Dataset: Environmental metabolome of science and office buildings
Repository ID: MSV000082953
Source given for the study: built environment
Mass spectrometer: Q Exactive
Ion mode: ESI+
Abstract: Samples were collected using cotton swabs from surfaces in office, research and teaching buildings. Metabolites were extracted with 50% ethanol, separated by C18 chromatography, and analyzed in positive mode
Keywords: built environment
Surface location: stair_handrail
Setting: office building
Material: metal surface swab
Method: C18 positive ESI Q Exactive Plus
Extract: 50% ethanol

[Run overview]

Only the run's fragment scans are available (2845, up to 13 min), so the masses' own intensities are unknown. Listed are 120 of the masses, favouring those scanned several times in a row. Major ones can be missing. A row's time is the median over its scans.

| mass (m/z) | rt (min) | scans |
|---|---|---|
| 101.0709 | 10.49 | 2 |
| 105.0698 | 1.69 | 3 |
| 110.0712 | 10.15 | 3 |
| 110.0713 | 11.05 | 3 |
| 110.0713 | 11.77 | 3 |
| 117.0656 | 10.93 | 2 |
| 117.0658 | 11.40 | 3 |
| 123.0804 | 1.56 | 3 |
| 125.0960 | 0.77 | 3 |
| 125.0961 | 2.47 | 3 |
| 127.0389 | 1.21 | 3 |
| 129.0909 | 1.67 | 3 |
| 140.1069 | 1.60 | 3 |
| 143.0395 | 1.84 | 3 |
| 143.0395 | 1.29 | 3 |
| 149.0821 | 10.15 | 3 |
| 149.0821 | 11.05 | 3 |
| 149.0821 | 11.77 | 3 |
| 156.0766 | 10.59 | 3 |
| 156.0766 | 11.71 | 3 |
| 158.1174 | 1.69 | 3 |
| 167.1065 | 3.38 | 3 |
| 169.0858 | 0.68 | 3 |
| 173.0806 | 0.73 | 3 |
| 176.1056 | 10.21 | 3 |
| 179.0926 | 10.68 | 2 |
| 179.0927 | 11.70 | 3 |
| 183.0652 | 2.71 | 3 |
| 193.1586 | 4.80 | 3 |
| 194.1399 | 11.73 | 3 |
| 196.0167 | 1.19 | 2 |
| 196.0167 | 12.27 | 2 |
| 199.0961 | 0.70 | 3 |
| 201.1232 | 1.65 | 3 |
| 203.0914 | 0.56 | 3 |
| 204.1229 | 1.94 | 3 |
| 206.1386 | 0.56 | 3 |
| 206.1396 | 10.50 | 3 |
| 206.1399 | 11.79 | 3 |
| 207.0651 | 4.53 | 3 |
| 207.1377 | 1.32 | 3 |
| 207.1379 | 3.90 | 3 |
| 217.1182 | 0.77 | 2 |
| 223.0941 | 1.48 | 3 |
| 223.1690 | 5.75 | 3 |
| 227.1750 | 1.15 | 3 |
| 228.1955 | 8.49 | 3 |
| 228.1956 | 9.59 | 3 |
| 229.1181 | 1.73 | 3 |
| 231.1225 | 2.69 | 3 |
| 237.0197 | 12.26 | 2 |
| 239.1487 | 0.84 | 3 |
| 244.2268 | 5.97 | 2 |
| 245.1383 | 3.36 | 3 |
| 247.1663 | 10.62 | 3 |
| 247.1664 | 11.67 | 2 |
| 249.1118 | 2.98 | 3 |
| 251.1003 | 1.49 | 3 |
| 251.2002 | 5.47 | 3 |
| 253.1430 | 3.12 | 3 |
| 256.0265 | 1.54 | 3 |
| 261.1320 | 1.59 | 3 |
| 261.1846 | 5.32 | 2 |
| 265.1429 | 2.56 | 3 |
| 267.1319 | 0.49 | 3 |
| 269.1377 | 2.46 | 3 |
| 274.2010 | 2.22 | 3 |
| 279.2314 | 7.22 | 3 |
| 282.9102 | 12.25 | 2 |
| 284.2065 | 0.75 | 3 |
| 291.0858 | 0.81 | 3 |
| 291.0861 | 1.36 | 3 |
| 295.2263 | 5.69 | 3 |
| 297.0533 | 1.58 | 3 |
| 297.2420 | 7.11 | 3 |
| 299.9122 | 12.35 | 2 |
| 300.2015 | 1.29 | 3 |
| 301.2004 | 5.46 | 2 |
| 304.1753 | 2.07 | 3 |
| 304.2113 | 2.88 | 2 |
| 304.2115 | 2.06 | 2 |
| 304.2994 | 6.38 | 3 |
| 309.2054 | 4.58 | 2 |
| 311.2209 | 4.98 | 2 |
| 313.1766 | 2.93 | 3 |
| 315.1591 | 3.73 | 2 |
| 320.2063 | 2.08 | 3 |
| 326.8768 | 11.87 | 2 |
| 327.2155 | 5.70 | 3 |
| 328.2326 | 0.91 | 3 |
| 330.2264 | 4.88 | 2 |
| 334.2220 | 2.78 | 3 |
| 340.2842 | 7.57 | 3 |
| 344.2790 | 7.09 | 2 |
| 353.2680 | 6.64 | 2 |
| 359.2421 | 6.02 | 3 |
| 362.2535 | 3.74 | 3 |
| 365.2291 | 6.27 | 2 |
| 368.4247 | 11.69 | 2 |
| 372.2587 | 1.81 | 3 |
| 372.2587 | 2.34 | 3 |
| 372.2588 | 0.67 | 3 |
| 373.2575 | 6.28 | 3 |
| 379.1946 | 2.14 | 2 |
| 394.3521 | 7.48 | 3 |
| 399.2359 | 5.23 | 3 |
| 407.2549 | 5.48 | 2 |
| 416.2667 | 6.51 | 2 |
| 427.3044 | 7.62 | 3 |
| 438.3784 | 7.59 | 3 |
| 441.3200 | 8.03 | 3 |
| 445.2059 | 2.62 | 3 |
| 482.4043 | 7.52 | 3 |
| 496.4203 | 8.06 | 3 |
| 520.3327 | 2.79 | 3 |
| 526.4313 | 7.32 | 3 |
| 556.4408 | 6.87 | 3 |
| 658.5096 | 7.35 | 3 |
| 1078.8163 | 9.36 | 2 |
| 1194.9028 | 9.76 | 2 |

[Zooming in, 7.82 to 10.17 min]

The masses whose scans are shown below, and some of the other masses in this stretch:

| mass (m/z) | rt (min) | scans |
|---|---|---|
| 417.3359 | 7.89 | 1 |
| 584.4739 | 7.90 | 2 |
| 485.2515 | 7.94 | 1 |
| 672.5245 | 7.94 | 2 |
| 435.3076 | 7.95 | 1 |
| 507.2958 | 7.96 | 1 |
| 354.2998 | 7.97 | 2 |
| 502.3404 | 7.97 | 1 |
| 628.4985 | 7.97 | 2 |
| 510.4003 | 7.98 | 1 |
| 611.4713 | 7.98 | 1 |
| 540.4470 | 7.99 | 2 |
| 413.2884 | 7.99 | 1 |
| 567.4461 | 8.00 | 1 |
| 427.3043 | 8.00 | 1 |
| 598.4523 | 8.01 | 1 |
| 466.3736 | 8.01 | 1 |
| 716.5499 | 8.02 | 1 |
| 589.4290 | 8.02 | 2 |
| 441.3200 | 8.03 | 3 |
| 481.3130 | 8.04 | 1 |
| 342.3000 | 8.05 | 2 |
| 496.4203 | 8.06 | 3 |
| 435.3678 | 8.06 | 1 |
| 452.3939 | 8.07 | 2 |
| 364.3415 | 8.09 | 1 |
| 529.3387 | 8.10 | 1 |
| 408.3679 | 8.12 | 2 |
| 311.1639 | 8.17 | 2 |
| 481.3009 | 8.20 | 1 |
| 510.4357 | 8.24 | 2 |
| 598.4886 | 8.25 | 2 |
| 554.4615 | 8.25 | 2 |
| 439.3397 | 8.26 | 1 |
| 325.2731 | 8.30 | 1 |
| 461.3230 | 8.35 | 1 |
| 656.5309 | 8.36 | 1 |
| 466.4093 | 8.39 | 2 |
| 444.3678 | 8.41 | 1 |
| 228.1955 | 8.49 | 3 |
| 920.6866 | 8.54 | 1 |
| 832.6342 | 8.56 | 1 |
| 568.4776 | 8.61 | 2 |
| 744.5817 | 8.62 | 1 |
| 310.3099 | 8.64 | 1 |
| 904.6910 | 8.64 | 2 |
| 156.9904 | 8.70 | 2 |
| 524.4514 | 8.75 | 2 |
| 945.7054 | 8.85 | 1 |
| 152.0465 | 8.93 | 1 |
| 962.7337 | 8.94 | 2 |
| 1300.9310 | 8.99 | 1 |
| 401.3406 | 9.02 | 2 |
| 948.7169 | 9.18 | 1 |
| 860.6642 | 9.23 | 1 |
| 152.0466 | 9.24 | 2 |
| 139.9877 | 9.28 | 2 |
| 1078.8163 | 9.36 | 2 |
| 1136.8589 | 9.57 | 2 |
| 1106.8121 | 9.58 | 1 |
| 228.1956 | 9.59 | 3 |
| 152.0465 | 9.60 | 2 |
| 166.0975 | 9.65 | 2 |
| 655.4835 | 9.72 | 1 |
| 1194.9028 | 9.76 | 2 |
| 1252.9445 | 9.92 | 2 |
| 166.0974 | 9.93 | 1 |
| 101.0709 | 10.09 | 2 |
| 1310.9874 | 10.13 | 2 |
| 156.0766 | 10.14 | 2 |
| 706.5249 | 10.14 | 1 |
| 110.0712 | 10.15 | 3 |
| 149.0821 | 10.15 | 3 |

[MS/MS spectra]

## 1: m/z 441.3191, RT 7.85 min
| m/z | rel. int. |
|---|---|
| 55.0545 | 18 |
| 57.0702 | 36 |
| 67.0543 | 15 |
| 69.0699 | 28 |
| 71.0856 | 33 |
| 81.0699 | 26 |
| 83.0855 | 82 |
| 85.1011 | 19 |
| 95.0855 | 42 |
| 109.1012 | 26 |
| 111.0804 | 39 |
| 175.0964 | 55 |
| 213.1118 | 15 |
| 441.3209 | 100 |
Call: Low-mass fragments fit 111.0804 C7H11O+, 109.1012 C8H13+, 95.0855 C7H11+, 85.1011 C6H13+, 83.0855 C6H11+, 81.0699 C6H9+, 71.0856 C5H11+, 69.0699 C5H9+, 67.0543 C5H7+, 57.0702 C4H9+, 55.0545 C4H7+.

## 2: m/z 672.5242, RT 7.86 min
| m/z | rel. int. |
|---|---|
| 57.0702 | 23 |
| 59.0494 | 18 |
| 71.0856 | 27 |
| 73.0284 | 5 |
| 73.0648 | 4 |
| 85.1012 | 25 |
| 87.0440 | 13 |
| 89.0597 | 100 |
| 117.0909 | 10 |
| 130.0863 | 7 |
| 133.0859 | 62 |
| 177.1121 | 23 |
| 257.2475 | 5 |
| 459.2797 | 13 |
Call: [M+NH4]+ of C34H70O11; a weak lead is CCCCCCCCCCCCCCOCCOCCOCCOCCOCCOCCOCCOCCOCCOCCO or something close to it. Class: Organooxygen compounds.
Assigned peaks:
459.2797 C20H43O11+
257.2475 C16H33O2+
177.1121 C8H17O4+
133.0859 C6H13O3+
117.0909 C6H13O2+
89.0597 C4H9O2+
87.0440 C4H7O2+
85.1012 C6H13+
73.0648 C4H9O+
73.0284 C3H5O2+
71.0856 C5H11+
59.0494 C3H7O+
57.0702 C4H9+

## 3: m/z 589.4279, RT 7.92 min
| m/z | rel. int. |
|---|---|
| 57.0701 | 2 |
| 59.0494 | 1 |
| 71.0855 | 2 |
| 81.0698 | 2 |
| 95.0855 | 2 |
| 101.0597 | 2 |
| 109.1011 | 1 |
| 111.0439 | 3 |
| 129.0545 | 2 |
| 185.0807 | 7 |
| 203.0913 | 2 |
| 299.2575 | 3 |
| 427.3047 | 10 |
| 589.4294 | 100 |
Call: Ion C30H62NaO9+, likely [M+Na]+ of C30H62O9; structure open. This ion alone may not settle the call.
Assigned peaks:
589.4294 C30H62NaO9+ (precursor)
299.2575 C18H35O3+
203.0913 C9H15O5+
185.0807 C9H13O4+
129.0545 C6H9O3+
111.0439 C6H7O2+
109.1011 C8H13+
101.0597 C5H9O2+
95.0855 C7H11+
81.0698 C6H9+
71.0855 C5H11+
59.0494 C3H7O+
57.0701 C4H9+

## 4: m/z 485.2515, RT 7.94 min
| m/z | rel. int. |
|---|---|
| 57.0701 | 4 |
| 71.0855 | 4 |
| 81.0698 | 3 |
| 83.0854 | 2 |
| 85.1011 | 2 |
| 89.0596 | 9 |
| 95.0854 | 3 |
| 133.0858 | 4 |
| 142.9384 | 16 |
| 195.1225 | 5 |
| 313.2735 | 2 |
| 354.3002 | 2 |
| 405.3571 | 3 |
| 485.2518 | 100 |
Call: Low-mass fragments fit 133.0858 C6H13O3+, 95.0854 C7H11+, 89.0596 C4H9O2+, 85.1011 C6H13+, 83.0854 C6H11+, 81.0698 C6H9+, 71.0855 C5H11+, 57.0701 C4H9+. Possible markers: 133.0858 (polyethylene glycol unit), 89.0596 (polyethylene glycol unit).

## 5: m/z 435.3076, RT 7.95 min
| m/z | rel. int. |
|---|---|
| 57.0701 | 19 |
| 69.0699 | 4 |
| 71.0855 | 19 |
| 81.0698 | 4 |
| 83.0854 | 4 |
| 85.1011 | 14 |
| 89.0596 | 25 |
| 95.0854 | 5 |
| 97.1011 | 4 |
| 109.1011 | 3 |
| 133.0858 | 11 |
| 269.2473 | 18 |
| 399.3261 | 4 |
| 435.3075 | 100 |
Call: Tentative composition C24H44NaO5+.
Assigned peaks:
435.3075 C24H44NaO5+ (precursor)
269.2473 C17H33O2+ (C7H11NaO3 lost)
109.1011 C8H13+
97.1011 C7H13+
95.0854 C7H11+
85.1011 C6H13+
83.0854 C6H11+
81.0698 C6H9+
71.0855 C5H11+
69.0699 C5H9+
57.0701 C4H9+

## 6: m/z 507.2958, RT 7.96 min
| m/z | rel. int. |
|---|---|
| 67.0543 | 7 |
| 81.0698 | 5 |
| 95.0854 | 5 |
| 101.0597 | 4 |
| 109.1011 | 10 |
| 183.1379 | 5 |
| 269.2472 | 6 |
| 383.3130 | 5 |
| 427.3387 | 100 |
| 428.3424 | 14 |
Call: Ion C23H48NaO8S+, likely [M+Na]+ of C23H48O8S; structure open. A better scan would help confirm this.
Assigned peaks:
427.3387 C23H48NaO5+ (SO3 lost)
383.3130 C21H44NaO4+ (C2H4O4S lost)
269.2472 C17H33O2+
183.1379 C11H19O2+
109.1011 C8H13+
101.0597 C5H9O2+
95.0854 C7H11+
81.0698 C6H9+
67.0543 C5H7+
Candidates for C23H48O8S [M+Na]+, with the chance of each:
CCCCCCCCCCCCCCCOCCOCCOCCOCCOS(=O)(=O)O 0.48
other 0.52

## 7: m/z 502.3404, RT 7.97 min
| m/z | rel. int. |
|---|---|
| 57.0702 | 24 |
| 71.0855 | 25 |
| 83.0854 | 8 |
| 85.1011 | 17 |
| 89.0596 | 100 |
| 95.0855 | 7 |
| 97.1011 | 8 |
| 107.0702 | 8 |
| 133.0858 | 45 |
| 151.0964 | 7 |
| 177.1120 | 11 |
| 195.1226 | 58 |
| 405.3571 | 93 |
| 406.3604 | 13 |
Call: Comes out with scan 6, and together they fit one molecule, C23H48O8S, as [M+Na]+ there and [M+NH4]+ here. [M+NH4]+ of C23H48O8S; a weak lead is CCCCCCCCCCCCCCCOCCOCCOCCOCCOS(=O)(=O)O or something close to it.
Assigned peaks:
405.3571 C23H49O5+ (H3NO3S lost)
195.1226 C8H19O5+
177.1120 C8H17O4+
151.0964 C6H15O4+
133.0858 C6H13O3+
107.0702 C4H11O3+
97.1011 C7H13+
95.0855 C7H11+
89.0596 C4H9O2+
85.1011 C6H13+
83.0854 C6H11+
71.0855 C5H11+
57.0702 C4H9+

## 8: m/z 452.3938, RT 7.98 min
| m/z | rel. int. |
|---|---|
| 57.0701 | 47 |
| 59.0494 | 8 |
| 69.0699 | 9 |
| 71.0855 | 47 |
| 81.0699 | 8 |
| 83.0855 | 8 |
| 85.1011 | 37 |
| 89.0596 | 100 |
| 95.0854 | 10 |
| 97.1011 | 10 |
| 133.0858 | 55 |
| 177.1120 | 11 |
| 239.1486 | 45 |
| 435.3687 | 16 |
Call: [M+NH4]+ of C24H50O6; a weak lead is CCCCCCCCCCCCCCOCCOCCOCCOCCOCCO or something close to it.
Assigned peaks:
435.3687 C24H51O6+ (NH3 lost)
239.1486 C10H23O6+
97.1011 C7H13+
95.0854 C7H11+
85.1011 C6H13+
83.0855 C6H11+
81.0699 C6H9+
71.0855 C5H11+
69.0699 C5H9+
59.0494 C3H7O+
57.0701 C4H9+

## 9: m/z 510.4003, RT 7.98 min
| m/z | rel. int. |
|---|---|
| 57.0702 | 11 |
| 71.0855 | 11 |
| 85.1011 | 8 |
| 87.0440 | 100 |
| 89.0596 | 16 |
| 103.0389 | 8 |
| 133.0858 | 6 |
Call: Ion C26H56NO8+, likely [M+NH4]+ of C26H52O8; structure open. A better scan would help confirm this.
Assigned peaks:
133.0858 C6H13O3+
103.0389 C4H7O3+
89.0596 C4H9O2+
87.0440 C4H7O2+
85.1011 C6H13+
71.0855 C5H11+
57.0702 C4H9+
Candidates for C26H52O8 [M+NH4]+, with the chance of each:
CCCCCCCCCCCCCCOCCOCCOCCOCCOCCOCC(=O)O 0.10
other 0.90

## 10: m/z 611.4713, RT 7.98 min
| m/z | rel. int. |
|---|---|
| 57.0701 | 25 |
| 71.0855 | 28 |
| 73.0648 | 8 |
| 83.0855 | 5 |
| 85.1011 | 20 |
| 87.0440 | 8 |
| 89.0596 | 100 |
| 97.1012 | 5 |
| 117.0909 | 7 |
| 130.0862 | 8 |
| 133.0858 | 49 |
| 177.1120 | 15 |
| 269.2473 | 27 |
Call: [M+H]+ of C32H66O10; a weak lead is CCCCCCCCCCCCCCOCCOCCOCCOCCOCCOCCOCCOCCOCCO or something close to it. Class: Organooxygen compounds.
Assigned peaks:
269.2473 C17H33O2+
177.1120 C8H17O4+
133.0858 C6H13O3+
117.0909 C6H13O2+
97.1012 C7H13+
89.0596 C4H9O2+
87.0440 C4H7O2+
85.1011 C6H13+
83.0855 C6H11+
73.0648 C4H9O+
71.0855 C5H11+
57.0701 C4H9+

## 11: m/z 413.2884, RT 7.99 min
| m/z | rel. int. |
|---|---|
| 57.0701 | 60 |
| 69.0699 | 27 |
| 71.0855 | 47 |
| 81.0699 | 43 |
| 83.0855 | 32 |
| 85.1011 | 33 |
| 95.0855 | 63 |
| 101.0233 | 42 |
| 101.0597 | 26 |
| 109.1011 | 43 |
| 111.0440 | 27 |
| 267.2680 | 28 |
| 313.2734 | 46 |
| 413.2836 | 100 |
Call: Tentative composition C23H41O6+.
Assigned peaks:
313.2734 C19H37O3+ (C4H4O3 lost)
267.2680 C18H35O+ (C5H6O5 lost)
111.0440 C6H7O2+
109.1011 C8H13+
101.0597 C5H9O2+
101.0233 C4H5O3+
95.0855 C7H11+
85.1011 C6H13+
83.0855 C6H11+
81.0699 C6H9+
71.0855 C5H11+
69.0699 C5H9+
57.0701 C4H9+

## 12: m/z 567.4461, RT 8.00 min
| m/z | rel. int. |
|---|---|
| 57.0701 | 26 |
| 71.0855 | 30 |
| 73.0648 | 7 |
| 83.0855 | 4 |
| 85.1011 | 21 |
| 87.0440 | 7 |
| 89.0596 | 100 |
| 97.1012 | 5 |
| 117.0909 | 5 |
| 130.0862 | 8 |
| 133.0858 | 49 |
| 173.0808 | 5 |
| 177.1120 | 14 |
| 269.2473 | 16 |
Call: Elutes with scan 3, and together they fit one molecule, C30H62O9, as [M+Na]+ there and [M+H]+ here. [M+H]+ of C30H62O9; a weak lead is CCCCCCCCCCCCCCOCCOCCOCCOCCOCCOCCOCCOCCO or something close to it.
Assigned peaks:
269.2473 C17H33O2+
177.1120 C8H17O4+
173.0808 C8H13O4+
133.0858 C6H13O3+
117.0909 C6H13O2+
97.1012 C7H13+
89.0596 C4H9O2+
87.0440 C4H7O2+
85.1011 C6H13+
83.0855 C6H11+
73.0648 C4H9O+
71.0855 C5H11+
57.0701 C4H9+

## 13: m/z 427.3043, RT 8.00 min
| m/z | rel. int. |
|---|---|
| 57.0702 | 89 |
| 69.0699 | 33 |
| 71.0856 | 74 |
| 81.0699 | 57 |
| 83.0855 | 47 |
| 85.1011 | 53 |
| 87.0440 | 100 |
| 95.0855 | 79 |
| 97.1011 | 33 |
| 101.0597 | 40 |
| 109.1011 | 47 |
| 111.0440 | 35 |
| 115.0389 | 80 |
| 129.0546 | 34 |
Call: Tentative composition C24H43O6+.
Assigned peaks:
129.0546 C6H9O3+
115.0389 C5H7O3+
111.0440 C6H7O2+
109.1011 C8H13+
101.0597 C5H9O2+
97.1011 C7H13+
95.0855 C7H11+
87.0440 C4H7O2+
85.1011 C6H13+
83.0855 C6H11+
81.0699 C6H9+
71.0856 C5H11+
69.0699 C5H9+
57.0702 C4H9+

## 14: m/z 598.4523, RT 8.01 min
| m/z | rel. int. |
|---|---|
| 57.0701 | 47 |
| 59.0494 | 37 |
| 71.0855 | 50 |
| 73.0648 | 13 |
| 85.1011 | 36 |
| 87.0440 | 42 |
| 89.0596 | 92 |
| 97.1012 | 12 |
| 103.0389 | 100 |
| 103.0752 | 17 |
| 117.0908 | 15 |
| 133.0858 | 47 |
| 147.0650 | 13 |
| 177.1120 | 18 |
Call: [M+NH4]+ of C30H60O10; a weak lead is CCCCCCCCCCCCCCOCCOCCOCCOCCOCCOCCOCCOCC(=O)O or something close to it.
Assigned peaks:
177.1120 C8H17O4+
147.0650 C6H11O4+
133.0858 C6H13O3+
117.0908 C6H13O2+
103.0752 C5H11O2+
103.0389 C4H7O3+
97.1012 C7H13+
89.0596 C4H9O2+
87.0440 C4H7O2+
85.1011 C6H13+
73.0648 C4H9O+
71.0855 C5H11+
59.0494 C3H7O+
57.0701 C4H9+

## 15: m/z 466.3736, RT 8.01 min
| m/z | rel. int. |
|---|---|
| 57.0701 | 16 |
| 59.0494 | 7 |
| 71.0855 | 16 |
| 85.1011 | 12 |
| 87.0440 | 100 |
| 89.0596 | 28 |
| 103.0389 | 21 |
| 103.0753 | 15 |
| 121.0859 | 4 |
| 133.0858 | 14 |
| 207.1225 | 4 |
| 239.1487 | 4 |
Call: Tentative composition C24H52NO7+.
Assigned peaks:
239.1487 C10H23O6+
207.1225 C9H19O5+
121.0859 C5H13O3+
103.0753 C5H11O2+
103.0389 C4H7O3+
87.0440 C4H7O2+
85.1011 C6H13+
71.0855 C5H11+
59.0494 C3H7O+
57.0701 C4H9+
Candidates for C24H48O7 [M+NH4]+, with the chance of each:
CCCCCCCCCCCCCCOCCOCCOCCOCCOCC(=O)O 0.26
CCCCCCCCCCCCOCCOCCOCCOCCOCCOC(C)=O 0.05
other 0.69

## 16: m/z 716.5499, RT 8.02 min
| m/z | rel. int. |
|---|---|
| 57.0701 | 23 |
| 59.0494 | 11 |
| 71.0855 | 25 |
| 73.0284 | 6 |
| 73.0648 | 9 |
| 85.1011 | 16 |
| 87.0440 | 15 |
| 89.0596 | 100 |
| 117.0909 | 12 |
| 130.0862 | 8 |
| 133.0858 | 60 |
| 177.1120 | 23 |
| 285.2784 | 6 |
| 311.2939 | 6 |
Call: [M+NH4]+ of C36H74O12; a weak lead is CCCCCCCCCCCCCCOCCOCCOCCOCCOCCOCCOCCOCCOCCOCCOCCO or something close to it.
Assigned peaks:
311.2939 C20H39O2+
285.2784 C18H37O2+
177.1120 C8H17O4+
133.0858 C6H13O3+
117.0909 C6H13O2+
89.0596 C4H9O2+
87.0440 C4H7O2+
85.1011 C6H13+
73.0648 C4H9O+
73.0284 C3H5O2+
71.0855 C5H11+
59.0494 C3H7O+
57.0701 C4H9+

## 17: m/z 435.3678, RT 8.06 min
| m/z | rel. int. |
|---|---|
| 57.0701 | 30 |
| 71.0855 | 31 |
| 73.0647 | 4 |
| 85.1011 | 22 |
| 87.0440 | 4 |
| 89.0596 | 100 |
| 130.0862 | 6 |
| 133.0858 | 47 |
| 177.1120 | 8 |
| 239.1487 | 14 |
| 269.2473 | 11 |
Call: Appears at about the same time as scan 8, and together they fit one molecule, C24H50O6, as [M+NH4]+ there and [M+H]+ here. [M+H]+ of C24H50O6; a weak lead is CCCCCCCCCCCCCCOCCOCCOCCOCCOCCO or something close to it. Class: Organooxygen compounds.
Assigned peaks:
239.1487 C10H23O6+ (C14H28 lost)
87.0440 C4H7O2+
85.1011 C6H13+
73.0647 C4H9O+
71.0855 C5H11+
57.0701 C4H9+

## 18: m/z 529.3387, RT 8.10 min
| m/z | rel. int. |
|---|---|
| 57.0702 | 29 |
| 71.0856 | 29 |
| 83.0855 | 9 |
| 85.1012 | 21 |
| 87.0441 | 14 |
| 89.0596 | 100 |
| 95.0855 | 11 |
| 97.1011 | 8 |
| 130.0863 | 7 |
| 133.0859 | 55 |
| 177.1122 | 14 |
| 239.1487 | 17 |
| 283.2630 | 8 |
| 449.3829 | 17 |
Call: Mass differences fit SO3 to 449.3829. Low-mass fragments fit 133.0859 C6H13O3+, 130.0863 C6H12NO2+, 97.1011 C7H13+, 95.0855 C7H11+, 89.0596 C4H9O2+, 87.0441 C4H7O2+, 85.1012 C6H13+, 83.0855 C6H11+, 71.0856 C5H11+, 57.0702 C4H9+. Possible markers: 133.0859 (polyethylene glycol unit), 89.0596 (polyethylene glycol unit).

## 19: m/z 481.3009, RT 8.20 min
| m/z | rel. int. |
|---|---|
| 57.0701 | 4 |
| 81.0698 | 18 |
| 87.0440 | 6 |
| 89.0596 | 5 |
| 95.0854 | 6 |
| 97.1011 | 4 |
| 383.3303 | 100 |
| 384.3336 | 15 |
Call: Low-mass fragments fit 95.0854 C7H11+, 87.0440 C4H7O2+, 81.0698 C6H9+.

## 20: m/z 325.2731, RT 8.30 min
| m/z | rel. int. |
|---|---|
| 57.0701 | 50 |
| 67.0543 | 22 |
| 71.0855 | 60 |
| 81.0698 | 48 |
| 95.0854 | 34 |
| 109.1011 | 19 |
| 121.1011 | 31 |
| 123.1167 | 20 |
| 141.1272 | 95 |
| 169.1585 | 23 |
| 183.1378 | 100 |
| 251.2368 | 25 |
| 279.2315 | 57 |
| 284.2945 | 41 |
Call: Ion C20H37O3+, likely [M+H]+ of C20H36O3; structure open.
Assigned peaks:
279.2315 C18H31O2+ (C2H6O lost)
251.2368 C17H31O+ (C3H6O2 lost)
183.1378 C11H19O2+ (C9H18O lost)
169.1585 C11H21O+ (C9H16O2 lost)
141.1272 C9H17O+ (C11H20O2 lost)
123.1167 C9H15+
121.1011 C9H13+
109.1011 C8H13+
95.0854 C7H11+
81.0698 C6H9+
71.0855 C5H11+
67.0543 C5H7+
57.0701 C4H9+

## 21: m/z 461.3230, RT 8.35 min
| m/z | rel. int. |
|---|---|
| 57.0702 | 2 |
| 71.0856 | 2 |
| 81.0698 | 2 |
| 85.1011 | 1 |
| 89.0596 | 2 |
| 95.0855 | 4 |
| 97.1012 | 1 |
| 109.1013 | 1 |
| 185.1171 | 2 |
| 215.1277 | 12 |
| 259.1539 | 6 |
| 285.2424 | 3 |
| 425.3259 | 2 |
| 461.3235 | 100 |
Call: Ranked ion formulas (unconfirmed): C26H46NaO5+, score 0.11. Low-mass fragments fit 109.1013 C8H13+, 97.1012 C7H13+, 95.0855 C7H11+, 89.0596 C4H9O2+, 85.1011 C6H13+, 81.0698 C6H9+, 71.0856 C5H11+, 57.0702 C4H9+. Possible markers: 89.0596 (polyethylene glycol unit).

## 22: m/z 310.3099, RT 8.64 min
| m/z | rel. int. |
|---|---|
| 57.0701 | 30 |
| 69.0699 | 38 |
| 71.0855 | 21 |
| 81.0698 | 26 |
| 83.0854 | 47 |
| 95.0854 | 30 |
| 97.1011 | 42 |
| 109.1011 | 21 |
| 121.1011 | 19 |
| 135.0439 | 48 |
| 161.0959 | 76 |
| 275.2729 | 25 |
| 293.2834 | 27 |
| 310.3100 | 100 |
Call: Composition C20H40NO+; not identified further.
Assigned peaks:
310.3100 C20H40NO+ (precursor)
293.2834 C20H37O+ (NH3 lost)
275.2729 C20H35+ (H2O + NH3 lost)
121.1011 C9H13+
109.1011 C8H13+
97.1011 C7H13+
95.0854 C7H11+
83.0854 C6H11+
81.0698 C6H9+
71.0855 C5H11+
69.0699 C5H9+
57.0701 C4H9+

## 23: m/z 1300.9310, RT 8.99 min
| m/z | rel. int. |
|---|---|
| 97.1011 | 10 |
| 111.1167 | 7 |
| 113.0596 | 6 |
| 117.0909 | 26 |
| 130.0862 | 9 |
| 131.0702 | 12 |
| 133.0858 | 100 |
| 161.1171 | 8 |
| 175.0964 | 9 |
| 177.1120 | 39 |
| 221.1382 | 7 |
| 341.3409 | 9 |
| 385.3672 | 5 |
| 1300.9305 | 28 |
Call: Low-mass fragments fit 161.1171 C8H17O3+, 133.0858 C6H13O3+, 131.0702 C6H11O3+, 130.0862 C6H12NO2+, 117.0909 C6H13O2+, 113.0596 C6H9O2+, 111.1167 C8H15+, 97.1011 C7H13+. Possible markers: 133.0858 (polyethylene glycol unit).

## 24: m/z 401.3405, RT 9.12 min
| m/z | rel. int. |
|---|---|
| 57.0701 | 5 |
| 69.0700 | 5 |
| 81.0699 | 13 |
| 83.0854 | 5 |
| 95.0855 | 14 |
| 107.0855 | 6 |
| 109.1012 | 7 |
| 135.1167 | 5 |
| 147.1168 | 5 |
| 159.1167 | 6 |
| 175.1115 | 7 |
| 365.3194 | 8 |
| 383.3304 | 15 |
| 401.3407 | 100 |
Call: [M+H]+ of C27H44O2; probably 7-Oxocholesterol, CC(C)CCCC(C)C1CCC2C3C(=O)C=C4CC(O)CCC4(C)C3CCC12C or a near isomer. Class: Steroids and steroid derivatives.
Assigned peaks:
401.3407 C27H45O2+ (precursor)
383.3304 C27H43O+ (H2O lost)
365.3194 C27H41+ (2 H2O lost)
175.1115 C12H15O+
159.1167 C12H15+
147.1168 C11H15+
135.1167 C10H15+
109.1012 C8H13+
107.0855 C8H11+
95.0855 C7H11+
83.0854 C6H11+
81.0699 C6H9+
69.0700 C5H9+
57.0701 C4H9+
Candidates for C27H44O2 [M+H]+, with the chance of each:
7-Oxocholesterol, CC(C)CCCC(C)C1CCC2C3C(=O)C=C4CC(O)CCC4(C)C3CCC12C 0.17
CC(C)CCCC(C)C1CCC2C3C(=O)C4OC45CCCCC5(C)C3CCC12C 0.06
CC(C)CCCC(C)C1CCC2C3C(C=O)=C4CC(O)CCC4(C)C3CCC12C 0.04
CC(C)CCCC(C)C1CCC2C3C(=O)C=C4CCCC(O)C4(C)C3CCC12C 0.04
CC(C)CCCC(C)C1CCC2C3=C(CCC21C)C1(C)CCC(O)CC1C(=O)C3 (in silico) 0.03
other 0.66

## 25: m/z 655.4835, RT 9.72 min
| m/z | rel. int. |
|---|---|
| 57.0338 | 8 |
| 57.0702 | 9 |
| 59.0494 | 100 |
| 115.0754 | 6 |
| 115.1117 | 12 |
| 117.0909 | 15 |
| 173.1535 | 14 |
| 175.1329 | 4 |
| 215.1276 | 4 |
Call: Ranked ion formulas (unconfirmed): C41H68O4P+, score 0.15. Low-mass fragments fit 173.1535 C10H21O2+, 117.0909 C6H13O2+, 115.1117 C7H15O+, 115.0754 C6H11O2+, 59.0494 C3H7O+, 57.0702 C4H9+, 57.0338 C3H5O+.

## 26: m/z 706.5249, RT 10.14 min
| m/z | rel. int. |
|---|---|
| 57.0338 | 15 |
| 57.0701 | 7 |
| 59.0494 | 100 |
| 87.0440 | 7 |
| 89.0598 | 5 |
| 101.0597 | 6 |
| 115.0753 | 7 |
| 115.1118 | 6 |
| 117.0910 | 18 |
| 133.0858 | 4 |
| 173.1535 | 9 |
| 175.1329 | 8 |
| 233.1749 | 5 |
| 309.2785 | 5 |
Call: Ranked ion formulas (unconfirmed): C41H72NO8+, score 0.86. Top candidate: [M+H]+ of C41H71NO8. If C41H72NO8+: peaks explained: 309.2785 C20H37O2+, 233.1749 C12H25O4+, 175.1329 C9H19O3+, 173.1535 C10H21O2+, 117.0910 C6H13O2+, 115.1118 C7H15O+, 115.0753 C6H11O2+, 101.0597 C5H9O2+, 87.0440 C4H7O2+, 59.0494 C3H7O+, 57.0701 C4H9+, 57.0338 C3H5O+.

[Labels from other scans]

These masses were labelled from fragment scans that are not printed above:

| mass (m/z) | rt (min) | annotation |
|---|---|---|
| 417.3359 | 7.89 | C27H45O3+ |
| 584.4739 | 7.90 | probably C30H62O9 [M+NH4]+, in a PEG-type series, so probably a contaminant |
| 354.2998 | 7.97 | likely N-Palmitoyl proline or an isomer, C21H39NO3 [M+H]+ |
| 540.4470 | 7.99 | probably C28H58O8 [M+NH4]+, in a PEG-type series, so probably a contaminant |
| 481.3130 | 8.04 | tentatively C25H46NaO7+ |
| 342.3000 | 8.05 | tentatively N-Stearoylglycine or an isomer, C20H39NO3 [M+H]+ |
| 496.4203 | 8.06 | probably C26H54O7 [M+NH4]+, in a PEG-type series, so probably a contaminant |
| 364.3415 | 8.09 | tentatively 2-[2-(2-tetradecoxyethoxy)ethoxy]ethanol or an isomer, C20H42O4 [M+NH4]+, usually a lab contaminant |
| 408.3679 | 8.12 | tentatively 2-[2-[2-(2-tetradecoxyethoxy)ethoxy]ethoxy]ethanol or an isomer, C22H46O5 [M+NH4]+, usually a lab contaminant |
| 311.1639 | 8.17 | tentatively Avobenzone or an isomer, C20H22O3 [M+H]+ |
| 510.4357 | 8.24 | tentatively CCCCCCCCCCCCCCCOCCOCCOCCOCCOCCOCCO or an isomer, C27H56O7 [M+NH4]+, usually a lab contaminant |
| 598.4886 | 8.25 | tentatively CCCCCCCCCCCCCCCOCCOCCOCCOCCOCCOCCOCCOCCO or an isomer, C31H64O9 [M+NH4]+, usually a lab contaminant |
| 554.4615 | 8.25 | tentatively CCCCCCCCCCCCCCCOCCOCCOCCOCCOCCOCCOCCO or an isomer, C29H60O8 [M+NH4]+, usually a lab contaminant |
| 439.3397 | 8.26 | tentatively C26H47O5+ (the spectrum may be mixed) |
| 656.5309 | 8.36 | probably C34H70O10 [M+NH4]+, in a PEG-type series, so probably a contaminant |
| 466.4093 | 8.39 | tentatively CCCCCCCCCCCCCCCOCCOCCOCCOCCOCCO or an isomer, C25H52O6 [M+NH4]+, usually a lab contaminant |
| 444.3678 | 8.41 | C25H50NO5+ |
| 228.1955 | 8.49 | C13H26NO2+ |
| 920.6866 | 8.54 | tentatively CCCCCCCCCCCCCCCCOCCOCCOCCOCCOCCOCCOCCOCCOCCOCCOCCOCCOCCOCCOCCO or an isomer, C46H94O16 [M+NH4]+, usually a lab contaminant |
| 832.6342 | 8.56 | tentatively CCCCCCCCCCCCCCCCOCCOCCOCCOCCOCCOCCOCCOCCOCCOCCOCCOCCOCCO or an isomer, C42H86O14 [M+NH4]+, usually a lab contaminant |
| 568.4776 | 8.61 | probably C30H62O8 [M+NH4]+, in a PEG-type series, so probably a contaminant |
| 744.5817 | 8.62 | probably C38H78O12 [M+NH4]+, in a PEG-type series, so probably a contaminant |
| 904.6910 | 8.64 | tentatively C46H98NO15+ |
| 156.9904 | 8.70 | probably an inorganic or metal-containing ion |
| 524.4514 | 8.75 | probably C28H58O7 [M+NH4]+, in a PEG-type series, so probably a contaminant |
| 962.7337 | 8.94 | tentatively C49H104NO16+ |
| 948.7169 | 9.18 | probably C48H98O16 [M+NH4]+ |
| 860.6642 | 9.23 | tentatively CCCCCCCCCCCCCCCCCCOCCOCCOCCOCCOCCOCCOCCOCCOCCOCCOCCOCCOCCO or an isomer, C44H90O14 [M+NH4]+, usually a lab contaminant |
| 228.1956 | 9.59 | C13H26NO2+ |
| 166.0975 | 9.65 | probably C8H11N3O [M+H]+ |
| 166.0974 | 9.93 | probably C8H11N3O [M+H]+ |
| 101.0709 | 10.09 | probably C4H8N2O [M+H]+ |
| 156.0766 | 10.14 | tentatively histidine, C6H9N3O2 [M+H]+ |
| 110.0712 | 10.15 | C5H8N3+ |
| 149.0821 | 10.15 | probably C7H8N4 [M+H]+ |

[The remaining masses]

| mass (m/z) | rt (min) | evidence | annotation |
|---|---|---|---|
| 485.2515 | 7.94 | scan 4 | unknown |
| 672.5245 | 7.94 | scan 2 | tentatively CCCCCCCCCCCCCCOCCOCCOCCOCCOCCOCCOCCOCCOCCOCCO or an isomer, C34H70O11 [M+NH4]+, usually a lab contaminant |
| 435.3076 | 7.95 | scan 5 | tentatively C24H44NaO5+ |
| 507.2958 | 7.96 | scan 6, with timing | probably [M+Na]+ of the molecule that gives 502.3404 (tentatively CCCCCCCCCCCCCCCOCCOCCOCCOCCOS(=O)(=O)O or an isomer), usually a lab contaminant |
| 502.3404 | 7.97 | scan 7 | tentatively CCCCCCCCCCCCCCCOCCOCCOCCOCCOS(=O)(=O)O or an isomer, C23H48O8S [M+NH4]+, usually a lab contaminant |
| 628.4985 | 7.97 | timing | probably [M+NH4]+ of the molecule that gives 611.4713 (tentatively CCCCCCCCCCCCCCOCCOCCOCCOCCOCCOCCOCCOCCOCCO or an isomer), usually a lab contaminant |
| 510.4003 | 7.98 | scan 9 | probably C26H52O8 [M+NH4]+, in a PEG-type series, so probably a contaminant |
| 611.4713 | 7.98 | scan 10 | tentatively CCCCCCCCCCCCCCOCCOCCOCCOCCOCCOCCOCCOCCOCCO or an isomer, C32H66O10 [M+H]+, usually a lab contaminant |
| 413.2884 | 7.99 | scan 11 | tentatively C23H41O6+ |
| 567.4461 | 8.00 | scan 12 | tentatively CCCCCCCCCCCCCCOCCOCCOCCOCCOCCOCCOCCOCCO or an isomer, C30H62O9 [M+H]+, usually a lab contaminant |
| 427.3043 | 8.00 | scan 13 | tentatively C24H43O6+ |
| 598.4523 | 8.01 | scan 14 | tentatively CCCCCCCCCCCCCCOCCOCCOCCOCCOCCOCCOCCOCC(=O)O or an isomer, C30H60O10 [M+NH4]+, usually a lab contaminant |
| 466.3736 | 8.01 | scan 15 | tentatively C24H52NO7+, in a PEG-type series, so probably a contaminant |
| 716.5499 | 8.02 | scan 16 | tentatively CCCCCCCCCCCCCCOCCOCCOCCOCCOCCOCCOCCOCCOCCOCCOCCO or an isomer, C36H74O12 [M+NH4]+, usually a lab contaminant |
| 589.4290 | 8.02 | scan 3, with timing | probably [M+Na]+ of the molecule that gives 567.4461 (tentatively CCCCCCCCCCCCCCOCCOCCOCCOCCOCCOCCOCCOCCO or an isomer), usually a lab contaminant |
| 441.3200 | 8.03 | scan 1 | unknown |
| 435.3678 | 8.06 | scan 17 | tentatively CCCCCCCCCCCCCCOCCOCCOCCOCCOCCO or an isomer, C24H50O6 [M+H]+, usually a lab contaminant |
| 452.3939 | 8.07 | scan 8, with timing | probably [M+NH4]+ of the molecule that gives 435.3678 (tentatively CCCCCCCCCCCCCCOCCOCCOCCOCCOCCO or an isomer), usually a lab contaminant |
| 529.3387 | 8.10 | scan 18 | unknown |
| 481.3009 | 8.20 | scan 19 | unknown |
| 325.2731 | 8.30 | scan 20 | probably C20H36O3 [M+H]+ |
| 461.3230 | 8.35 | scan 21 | unknown |
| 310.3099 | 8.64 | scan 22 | C20H40NO+ |
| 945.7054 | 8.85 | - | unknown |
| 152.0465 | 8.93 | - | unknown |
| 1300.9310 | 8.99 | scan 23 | unknown |
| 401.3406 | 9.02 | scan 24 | likely 7-Oxocholesterol or an isomer, C27H44O2 [M+H]+ |
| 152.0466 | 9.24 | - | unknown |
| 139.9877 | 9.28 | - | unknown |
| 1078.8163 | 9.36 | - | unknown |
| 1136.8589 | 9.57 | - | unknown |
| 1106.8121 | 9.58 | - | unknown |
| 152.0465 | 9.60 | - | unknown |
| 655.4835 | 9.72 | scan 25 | unknown |
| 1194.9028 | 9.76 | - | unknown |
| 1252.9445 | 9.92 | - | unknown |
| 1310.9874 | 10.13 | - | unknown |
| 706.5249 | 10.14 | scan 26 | unknown |

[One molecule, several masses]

- At 7.97 min, 2 masses probably come from one molecule, tentatively CCCCCCCCCCCCCCCOCCOCCOCCOCCOS(=O)(=O)O or an isomer (C23H48O8S), usually a lab contaminant: 502.3404 [M+NH4]+ and 507.2958 [M+Na]+.
- At 7.98 min, 2 masses probably come from one molecule, tentatively CCCCCCCCCCCCCCOCCOCCOCCOCCOCCOCCOCCOCCOCCO or an isomer (C32H66O10), usually a lab contaminant: 611.4713 [M+H]+ and 628.4985 [M+NH4]+.
- At 8.00 min, 2 masses probably come from one molecule, tentatively CCCCCCCCCCCCCCOCCOCCOCCOCCOCCOCCOCCOCCO or an isomer (C30H62O9), usually a lab contaminant: 567.4461 [M+H]+ and 589.4290 [M+Na]+.
- At 8.06 min, 2 masses probably come from one molecule, tentatively CCCCCCCCCCCCCCOCCOCCOCCOCCOCCO or an isomer (C24H50O6), usually a lab contaminant: 435.3678 [M+H]+ and 452.3939 [M+NH4]+.